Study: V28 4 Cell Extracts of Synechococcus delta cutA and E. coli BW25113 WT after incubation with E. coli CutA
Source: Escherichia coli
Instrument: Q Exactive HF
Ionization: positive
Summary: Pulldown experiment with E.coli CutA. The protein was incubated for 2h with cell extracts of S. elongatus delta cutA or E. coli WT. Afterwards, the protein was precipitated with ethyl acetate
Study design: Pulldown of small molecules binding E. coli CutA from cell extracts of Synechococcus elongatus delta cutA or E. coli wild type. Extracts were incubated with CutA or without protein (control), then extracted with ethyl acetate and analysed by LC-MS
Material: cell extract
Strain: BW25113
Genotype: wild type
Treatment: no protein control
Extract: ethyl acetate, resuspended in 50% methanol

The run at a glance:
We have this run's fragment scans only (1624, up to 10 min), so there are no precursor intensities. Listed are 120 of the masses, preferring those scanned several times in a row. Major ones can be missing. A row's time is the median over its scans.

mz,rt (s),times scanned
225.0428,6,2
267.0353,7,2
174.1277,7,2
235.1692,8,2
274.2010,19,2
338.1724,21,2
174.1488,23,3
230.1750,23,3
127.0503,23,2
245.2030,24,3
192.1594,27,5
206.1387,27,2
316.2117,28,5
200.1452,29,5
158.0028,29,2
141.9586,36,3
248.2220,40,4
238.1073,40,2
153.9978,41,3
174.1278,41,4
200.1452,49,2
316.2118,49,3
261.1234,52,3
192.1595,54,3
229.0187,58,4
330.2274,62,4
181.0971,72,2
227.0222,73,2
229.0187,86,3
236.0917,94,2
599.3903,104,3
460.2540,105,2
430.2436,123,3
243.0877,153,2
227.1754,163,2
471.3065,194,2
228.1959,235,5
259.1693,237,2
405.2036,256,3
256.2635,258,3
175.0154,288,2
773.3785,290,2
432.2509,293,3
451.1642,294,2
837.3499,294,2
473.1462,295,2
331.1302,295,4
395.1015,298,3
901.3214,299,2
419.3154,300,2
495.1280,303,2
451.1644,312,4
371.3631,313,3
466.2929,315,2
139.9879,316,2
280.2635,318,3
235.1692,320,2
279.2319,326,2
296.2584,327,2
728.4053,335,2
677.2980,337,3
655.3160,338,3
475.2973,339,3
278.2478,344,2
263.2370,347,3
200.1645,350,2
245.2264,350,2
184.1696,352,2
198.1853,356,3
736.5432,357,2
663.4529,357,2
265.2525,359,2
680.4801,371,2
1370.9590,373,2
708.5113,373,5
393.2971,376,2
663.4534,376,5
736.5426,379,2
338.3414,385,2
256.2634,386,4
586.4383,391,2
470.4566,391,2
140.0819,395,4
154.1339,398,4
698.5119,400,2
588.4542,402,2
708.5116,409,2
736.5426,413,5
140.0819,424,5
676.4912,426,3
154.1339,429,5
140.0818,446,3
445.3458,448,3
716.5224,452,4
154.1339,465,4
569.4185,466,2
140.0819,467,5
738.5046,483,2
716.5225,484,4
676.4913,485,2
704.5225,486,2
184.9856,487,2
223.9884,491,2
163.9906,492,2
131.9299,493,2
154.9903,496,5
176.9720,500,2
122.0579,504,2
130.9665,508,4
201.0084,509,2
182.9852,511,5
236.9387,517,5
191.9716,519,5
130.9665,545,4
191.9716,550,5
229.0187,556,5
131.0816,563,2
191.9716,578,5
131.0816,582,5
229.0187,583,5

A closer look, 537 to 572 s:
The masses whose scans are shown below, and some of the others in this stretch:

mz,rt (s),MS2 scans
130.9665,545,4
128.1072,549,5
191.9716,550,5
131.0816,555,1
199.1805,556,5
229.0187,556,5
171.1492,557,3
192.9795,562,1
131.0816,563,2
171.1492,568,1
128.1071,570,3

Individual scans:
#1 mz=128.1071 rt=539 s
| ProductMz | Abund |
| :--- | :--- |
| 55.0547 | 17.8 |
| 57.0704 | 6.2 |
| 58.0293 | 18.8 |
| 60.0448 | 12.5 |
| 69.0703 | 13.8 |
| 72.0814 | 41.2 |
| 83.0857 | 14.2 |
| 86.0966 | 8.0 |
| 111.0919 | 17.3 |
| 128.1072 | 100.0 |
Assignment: Composition C7H14NO+; not identified further. Confidence 0.97.
Peaks:
- m/z 128.1072 precursor
- m/z 86.0966 C5H12N+
- m/z 83.0857 C6H11+
- m/z 72.0814 C4H10N+
- m/z 69.0703 C5H9+
- m/z 60.0448 C2H6NO+
- m/z 58.0293 C2H4NO+
- m/z 57.0704 C4H9+
- m/z 55.0547 C4H7+

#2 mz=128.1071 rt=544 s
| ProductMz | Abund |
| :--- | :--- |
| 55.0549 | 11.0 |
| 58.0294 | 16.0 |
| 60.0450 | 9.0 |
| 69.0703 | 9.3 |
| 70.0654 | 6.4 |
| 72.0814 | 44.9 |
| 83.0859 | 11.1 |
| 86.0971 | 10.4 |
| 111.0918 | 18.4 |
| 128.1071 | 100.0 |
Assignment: Composition C7H14NO+; not identified further. Confidence 0.97.
Peaks:
- m/z 128.1071 precursor
- m/z 86.0971 C5H12N+
- m/z 83.0859 C6H11+
- m/z 72.0814 C4H10N+
- m/z 70.0654 C4H8N+
- m/z 69.0703 C5H9+
- m/z 60.0450 C2H6NO+
- m/z 58.0294 C2H4NO+
- m/z 55.0549 C4H7+

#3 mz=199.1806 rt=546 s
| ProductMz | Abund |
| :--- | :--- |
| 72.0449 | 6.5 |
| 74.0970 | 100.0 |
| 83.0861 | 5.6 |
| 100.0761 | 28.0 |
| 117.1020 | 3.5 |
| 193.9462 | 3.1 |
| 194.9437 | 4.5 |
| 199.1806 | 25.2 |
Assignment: C11H23N2O+; most likely C11H22N2O as [M+H]+. No structure assigned. Confidence 0.96. Likely class: Organic carbonic acids and derivatives.
Peaks:
- m/z 199.1806 precursor
- m/z 100.0761 C5H10NO+
- m/z 83.0861 C6H11+
- m/z 74.0970 C4H12N+
- m/z 72.0449 C3H6NO+
Possible structures for C11H22N2O [M+H]+ (probability):
- 3-cyclohexyl-1,1-diethylurea, CCN(CC)C(=O)NC1CCCCC1, p=20%
- something else, p=80%

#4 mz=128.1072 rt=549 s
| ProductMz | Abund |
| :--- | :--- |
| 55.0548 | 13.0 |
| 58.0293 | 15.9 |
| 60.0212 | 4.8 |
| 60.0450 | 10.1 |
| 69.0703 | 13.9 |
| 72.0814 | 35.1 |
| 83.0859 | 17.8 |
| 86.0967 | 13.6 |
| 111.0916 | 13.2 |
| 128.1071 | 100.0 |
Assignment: Composition C7H14NO+; not identified further. Confidence 0.97.
Peaks:
- m/z 128.1071 precursor
- m/z 86.0967 C5H12N+
- m/z 83.0859 C6H11+
- m/z 72.0814 C4H10N+
- m/z 69.0703 C5H9+
- m/z 60.0450 C2H6NO+
- m/z 58.0293 C2H4NO+
- m/z 55.0548 C4H7+

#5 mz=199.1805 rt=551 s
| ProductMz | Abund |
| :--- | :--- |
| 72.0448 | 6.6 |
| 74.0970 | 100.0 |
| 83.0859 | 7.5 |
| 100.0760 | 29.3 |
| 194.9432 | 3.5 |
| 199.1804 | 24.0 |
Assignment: C11H23N2O+; most likely C11H22N2O as [M+H]+. No structure assigned. Confidence 0.96. Likely class: Organic carbonic acids and derivatives.
Peaks:
- m/z 199.1804 precursor
- m/z 100.0760 C5H10NO+
- m/z 83.0859 C6H11+
- m/z 74.0970 C4H12N+
- m/z 72.0448 C3H6NO+
Possible structures for C11H22N2O [M+H]+ (probability):
- 3-cyclohexyl-1,1-diethylurea, CCN(CC)C(=O)NC1CCCCC1, p=20%
- something else, p=80%

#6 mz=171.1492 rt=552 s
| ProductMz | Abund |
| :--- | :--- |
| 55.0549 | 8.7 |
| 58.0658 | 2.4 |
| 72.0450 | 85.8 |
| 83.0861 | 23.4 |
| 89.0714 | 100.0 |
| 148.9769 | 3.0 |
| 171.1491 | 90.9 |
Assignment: C9H19N2O+; most likely C9H18N2O as [M+H]+. No structure assigned. Confidence 0.91.
Peaks:
- m/z 171.1491 precursor
- m/z 89.0714 C3H9N2O+
- m/z 83.0861 C6H11+
- m/z 72.0450 C3H6NO+
- m/z 55.0549 C4H7+
Possible structures for C9H18N2O [M+H]+ (probability):
- 3-Cyclohexyl-1,1-dimethylurea, CN(C)C(=O)NC1CCCCC1, p=28%
- something else, p=72%

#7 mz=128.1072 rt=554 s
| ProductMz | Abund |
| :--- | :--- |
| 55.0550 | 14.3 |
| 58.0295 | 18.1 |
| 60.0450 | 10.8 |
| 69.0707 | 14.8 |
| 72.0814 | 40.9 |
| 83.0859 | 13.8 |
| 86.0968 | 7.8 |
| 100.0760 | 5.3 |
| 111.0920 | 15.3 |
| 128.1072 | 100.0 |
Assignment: Composition C7H14NO+; not identified further. Confidence 0.97.
Peaks:
- m/z 128.1072 precursor
- m/z 100.0760 C5H10NO+
- m/z 86.0968 C5H12N+
- m/z 83.0859 C6H11+
- m/z 72.0814 C4H10N+
- m/z 69.0707 C5H9+
- m/z 60.0450 C2H6NO+
- m/z 58.0295 C2H4NO+
- m/z 55.0550 C4H7+

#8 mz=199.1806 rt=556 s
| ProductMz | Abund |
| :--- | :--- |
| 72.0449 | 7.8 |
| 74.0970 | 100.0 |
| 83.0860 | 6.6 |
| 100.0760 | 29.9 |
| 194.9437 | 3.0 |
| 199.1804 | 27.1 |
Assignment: C11H23N2O+; most likely C11H22N2O as [M+H]+. No structure assigned. Confidence 0.96. Likely class: Organic carbonic acids and derivatives.
Peaks:
- m/z 199.1804 precursor
- m/z 100.0760 C5H10NO+
- m/z 83.0860 C6H11+
- m/z 74.0970 C4H12N+
- m/z 72.0449 C3H6NO+
Possible structures for C11H22N2O [M+H]+ (probability):
- 3-cyclohexyl-1,1-diethylurea, CCN(CC)C(=O)NC1CCCCC1, p=20%
- something else, p=80%

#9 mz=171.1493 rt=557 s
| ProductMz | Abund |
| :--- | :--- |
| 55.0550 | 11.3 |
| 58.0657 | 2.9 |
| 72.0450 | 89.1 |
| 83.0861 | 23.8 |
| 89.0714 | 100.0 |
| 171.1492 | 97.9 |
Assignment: C9H19N2O+; most likely C9H18N2O as [M+H]+. No structure assigned. Confidence 0.90.
Peaks:
- m/z 171.1492 precursor
- m/z 89.0714 C3H9N2O+
- m/z 83.0861 C6H11+
- m/z 72.0450 C3H6NO+
- m/z 55.0550 C4H7+
Possible structures for C9H18N2O [M+H]+ (probability):
- 3-Cyclohexyl-1,1-dimethylurea, CN(C)C(=O)NC1CCCCC1, p=28%
- something else, p=72%

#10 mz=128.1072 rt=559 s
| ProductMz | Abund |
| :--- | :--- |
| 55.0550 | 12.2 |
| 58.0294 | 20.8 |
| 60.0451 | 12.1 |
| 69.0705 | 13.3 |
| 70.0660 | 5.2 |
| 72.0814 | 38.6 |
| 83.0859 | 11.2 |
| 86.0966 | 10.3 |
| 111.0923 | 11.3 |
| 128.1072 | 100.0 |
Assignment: Composition C7H14NO+; not identified further. Confidence 0.97.
Peaks:
- m/z 128.1072 precursor
- m/z 86.0966 C5H12N+
- m/z 83.0859 C6H11+
- m/z 72.0814 C4H10N+
- m/z 70.0660 C4H8N+
- m/z 69.0705 C5H9+
- m/z 60.0451 C2H6NO+
- m/z 58.0294 C2H4NO+
- m/z 55.0550 C4H7+

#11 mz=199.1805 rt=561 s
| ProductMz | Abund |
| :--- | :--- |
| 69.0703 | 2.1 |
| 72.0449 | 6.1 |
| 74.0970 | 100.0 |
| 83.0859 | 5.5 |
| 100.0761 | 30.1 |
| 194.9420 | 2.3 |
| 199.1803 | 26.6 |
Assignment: C11H23N2O+; most likely C11H22N2O as [M+H]+. No structure assigned. Confidence 0.96. Likely class: Organic carbonic acids and derivatives.
Peaks:
- m/z 199.1803 precursor
- m/z 100.0761 C5H10NO+
- m/z 83.0859 C6H11+
- m/z 74.0970 C4H12N+
- m/z 72.0449 C3H6NO+
Possible structures for C11H22N2O [M+H]+ (probability):
- 3-cyclohexyl-1,1-diethylurea, CCN(CC)C(=O)NC1CCCCC1, p=20%
- something else, p=80%

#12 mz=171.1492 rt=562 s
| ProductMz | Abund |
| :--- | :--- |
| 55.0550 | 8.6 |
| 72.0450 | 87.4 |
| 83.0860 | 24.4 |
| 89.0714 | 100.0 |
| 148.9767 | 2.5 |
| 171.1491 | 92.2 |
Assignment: C9H19N2O+; most likely C9H18N2O as [M+H]+. No structure assigned. Confidence 0.91.
Peaks:
- m/z 171.1491 precursor
- m/z 89.0714 C3H9N2O+
- m/z 83.0860 C6H11+
- m/z 72.0450 C3H6NO+
- m/z 55.0550 C4H7+
Possible structures for C9H18N2O [M+H]+ (probability):
- 3-Cyclohexyl-1,1-dimethylurea, CN(C)C(=O)NC1CCCCC1, p=28%
- something else, p=72%

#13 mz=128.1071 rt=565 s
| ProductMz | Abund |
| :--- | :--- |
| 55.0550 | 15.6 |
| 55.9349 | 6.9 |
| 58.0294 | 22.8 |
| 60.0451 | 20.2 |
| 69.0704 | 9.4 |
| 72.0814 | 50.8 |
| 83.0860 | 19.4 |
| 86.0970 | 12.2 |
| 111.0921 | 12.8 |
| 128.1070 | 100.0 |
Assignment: Composition C7H14NO+; not identified further. Confidence 0.97.
Peaks:
- m/z 128.1070 precursor
- m/z 86.0970 C5H12N+
- m/z 83.0860 C6H11+
- m/z 72.0814 C4H10N+
- m/z 69.0704 C5H9+
- m/z 60.0451 C2H6NO+
- m/z 58.0294 C2H4NO+
- m/z 55.0550 C4H7+

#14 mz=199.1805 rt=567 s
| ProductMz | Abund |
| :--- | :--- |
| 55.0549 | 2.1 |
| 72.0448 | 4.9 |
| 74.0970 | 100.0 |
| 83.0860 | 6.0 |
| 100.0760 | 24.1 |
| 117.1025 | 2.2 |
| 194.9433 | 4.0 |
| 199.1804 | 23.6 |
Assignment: C11H23N2O+; most likely C11H22N2O as [M+H]+. No structure assigned. Confidence 0.96. Likely class: Organic carbonic acids and derivatives.
Peaks:
- m/z 199.1804 precursor
- m/z 100.0760 C5H10NO+
- m/z 83.0860 C6H11+
- m/z 74.0970 C4H12N+
- m/z 72.0448 C3H6NO+
Possible structures for C11H22N2O [M+H]+ (probability):
- 3-cyclohexyl-1,1-diethylurea, CCN(CC)C(=O)NC1CCCCC1, p=20%
- something else, p=80%

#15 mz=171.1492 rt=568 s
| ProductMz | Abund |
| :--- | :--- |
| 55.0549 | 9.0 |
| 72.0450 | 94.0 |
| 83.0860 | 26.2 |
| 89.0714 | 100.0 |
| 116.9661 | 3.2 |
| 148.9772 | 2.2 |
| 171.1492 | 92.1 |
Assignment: C9H19N2O+; most likely C9H18N2O as [M+H]+. No structure assigned. Confidence 0.91.
Peaks:
- m/z 171.1492 precursor
- m/z 89.0714 C3H9N2O+
- m/z 83.0860 C6H11+
- m/z 72.0450 C3H6NO+
- m/z 55.0549 C4H7+
Possible structures for C9H18N2O [M+H]+ (probability):
- 3-Cyclohexyl-1,1-dimethylurea, CN(C)C(=O)NC1CCCCC1, p=28%
- something else, p=72%

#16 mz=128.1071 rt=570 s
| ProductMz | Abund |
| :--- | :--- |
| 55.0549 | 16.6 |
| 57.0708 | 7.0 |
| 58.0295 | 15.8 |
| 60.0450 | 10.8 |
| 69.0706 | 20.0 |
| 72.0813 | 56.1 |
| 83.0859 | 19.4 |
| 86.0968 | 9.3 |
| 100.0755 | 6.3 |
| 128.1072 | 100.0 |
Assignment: Composition C7H14NO+; not identified further. Confidence 0.97.
Peaks:
- m/z 128.1072 precursor
- m/z 100.0755 C5H10NO+
- m/z 86.0968 C5H12N+
- m/z 83.0859 C6H11+
- m/z 72.0813 C4H10N+
- m/z 69.0706 C5H9+
- m/z 60.0450 C2H6NO+
- m/z 58.0295 C2H4NO+
- m/z 57.0708 C4H9+
- m/z 55.0549 C4H7+

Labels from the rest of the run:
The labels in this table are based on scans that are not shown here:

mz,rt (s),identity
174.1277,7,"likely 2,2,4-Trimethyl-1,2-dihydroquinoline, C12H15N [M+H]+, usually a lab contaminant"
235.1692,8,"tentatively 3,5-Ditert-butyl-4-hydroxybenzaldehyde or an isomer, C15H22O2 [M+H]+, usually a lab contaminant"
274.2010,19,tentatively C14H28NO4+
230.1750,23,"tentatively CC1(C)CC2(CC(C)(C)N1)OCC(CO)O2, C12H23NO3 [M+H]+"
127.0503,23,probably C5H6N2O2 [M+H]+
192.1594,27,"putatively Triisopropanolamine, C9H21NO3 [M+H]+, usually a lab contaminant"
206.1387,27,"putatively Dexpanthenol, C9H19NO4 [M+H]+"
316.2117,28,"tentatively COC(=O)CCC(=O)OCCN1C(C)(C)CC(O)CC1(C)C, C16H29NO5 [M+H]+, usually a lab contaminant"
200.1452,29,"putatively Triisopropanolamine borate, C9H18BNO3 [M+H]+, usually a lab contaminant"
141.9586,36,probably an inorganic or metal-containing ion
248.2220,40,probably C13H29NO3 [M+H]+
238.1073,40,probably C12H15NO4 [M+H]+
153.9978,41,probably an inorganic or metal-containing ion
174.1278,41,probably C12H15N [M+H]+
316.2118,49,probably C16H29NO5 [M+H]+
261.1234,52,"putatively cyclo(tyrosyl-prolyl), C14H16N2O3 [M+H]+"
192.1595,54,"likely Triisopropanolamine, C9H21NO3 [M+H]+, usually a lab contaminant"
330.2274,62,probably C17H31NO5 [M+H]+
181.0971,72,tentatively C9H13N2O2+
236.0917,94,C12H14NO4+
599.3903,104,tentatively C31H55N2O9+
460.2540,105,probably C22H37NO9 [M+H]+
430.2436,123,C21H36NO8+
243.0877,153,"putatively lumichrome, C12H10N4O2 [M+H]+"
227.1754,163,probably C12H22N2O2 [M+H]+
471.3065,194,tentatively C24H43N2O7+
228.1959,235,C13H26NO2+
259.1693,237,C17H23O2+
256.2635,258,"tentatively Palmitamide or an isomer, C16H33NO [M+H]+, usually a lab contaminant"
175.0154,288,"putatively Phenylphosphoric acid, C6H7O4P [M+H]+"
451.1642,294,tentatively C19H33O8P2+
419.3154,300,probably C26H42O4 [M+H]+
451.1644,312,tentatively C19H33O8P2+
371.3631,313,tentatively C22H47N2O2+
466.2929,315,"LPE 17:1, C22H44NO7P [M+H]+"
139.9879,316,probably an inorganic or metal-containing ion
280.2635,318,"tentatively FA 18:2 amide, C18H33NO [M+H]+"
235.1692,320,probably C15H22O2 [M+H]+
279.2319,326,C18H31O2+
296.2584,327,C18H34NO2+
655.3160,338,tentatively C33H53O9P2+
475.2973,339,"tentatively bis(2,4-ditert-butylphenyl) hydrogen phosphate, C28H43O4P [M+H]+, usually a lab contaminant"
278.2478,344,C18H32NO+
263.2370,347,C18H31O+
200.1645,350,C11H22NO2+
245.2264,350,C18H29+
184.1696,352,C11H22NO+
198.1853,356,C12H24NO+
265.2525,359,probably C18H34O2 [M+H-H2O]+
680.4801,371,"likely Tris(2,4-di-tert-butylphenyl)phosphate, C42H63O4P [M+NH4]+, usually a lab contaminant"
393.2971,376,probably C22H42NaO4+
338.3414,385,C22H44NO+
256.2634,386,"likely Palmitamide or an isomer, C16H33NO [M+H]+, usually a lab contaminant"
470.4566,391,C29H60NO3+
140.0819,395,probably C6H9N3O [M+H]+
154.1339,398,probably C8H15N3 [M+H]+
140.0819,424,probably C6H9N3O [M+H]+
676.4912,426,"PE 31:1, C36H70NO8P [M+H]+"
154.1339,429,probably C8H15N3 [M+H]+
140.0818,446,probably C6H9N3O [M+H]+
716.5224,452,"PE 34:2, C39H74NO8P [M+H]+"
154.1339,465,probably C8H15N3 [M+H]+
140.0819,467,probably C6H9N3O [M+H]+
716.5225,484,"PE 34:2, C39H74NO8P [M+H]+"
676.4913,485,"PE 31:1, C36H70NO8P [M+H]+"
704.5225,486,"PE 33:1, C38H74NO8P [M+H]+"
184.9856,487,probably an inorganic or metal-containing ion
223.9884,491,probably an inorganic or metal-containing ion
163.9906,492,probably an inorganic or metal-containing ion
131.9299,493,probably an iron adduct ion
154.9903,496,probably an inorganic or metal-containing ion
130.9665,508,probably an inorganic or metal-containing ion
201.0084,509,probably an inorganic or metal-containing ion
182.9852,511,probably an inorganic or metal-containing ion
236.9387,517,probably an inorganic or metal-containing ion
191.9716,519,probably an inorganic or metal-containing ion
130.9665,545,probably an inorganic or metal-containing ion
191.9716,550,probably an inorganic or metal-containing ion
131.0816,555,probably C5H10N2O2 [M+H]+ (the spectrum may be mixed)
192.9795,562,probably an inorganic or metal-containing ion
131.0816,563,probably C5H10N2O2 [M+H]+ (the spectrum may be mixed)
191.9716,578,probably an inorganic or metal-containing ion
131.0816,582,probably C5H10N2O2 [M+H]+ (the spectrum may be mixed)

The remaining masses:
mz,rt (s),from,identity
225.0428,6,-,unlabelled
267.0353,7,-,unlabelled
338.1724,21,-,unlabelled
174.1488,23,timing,"probably [M+H-H2O]+ of the molecule that gives 192.1594 (putatively Triisopropanolamine), usually a lab contaminant"
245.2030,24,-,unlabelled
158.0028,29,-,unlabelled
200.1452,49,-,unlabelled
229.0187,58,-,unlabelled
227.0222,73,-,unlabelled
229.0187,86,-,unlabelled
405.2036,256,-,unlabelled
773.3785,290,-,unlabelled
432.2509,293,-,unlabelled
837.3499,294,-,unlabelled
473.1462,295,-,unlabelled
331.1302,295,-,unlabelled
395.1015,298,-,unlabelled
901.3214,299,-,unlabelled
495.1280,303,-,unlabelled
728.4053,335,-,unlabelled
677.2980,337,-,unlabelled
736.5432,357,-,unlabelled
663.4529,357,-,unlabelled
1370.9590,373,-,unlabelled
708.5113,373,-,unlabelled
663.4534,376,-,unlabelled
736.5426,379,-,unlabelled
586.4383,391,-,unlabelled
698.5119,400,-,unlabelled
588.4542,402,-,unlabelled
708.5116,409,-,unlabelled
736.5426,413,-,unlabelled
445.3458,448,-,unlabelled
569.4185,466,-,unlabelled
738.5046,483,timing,probably [M+Na]+ of the molecule that gives 716.5225 (PE 34:2)
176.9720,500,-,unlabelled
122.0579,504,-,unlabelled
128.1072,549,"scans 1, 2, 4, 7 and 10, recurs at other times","C7H14NO+ (perhaps background, or a peak's tail)"
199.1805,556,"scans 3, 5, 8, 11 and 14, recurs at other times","probably C11H22N2O [M+H]+ (perhaps background, or a peak's tail)"
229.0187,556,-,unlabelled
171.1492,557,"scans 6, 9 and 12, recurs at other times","probably C9H18N2O [M+H]+ (perhaps background, or a peak's tail)"
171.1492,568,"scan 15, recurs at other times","probably C9H18N2O [M+H]+ (perhaps background, or a peak's tail)"
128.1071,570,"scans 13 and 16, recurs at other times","C7H14NO+ (perhaps background, or a peak's tail)"
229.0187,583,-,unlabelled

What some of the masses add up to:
- At 27 s, 2 masses probably come from one molecule, putatively Triisopropanolamine (C9H21NO3), usually a lab contaminant: 192.1594 [M+H]+ and 174.1488 [M+H-H2O]+.
- At 484 s, 2 masses probably come from one molecule, PE 34:2 (C39H74NO8P): 716.5225 [M+H]+ and 738.5046 [M+Na]+.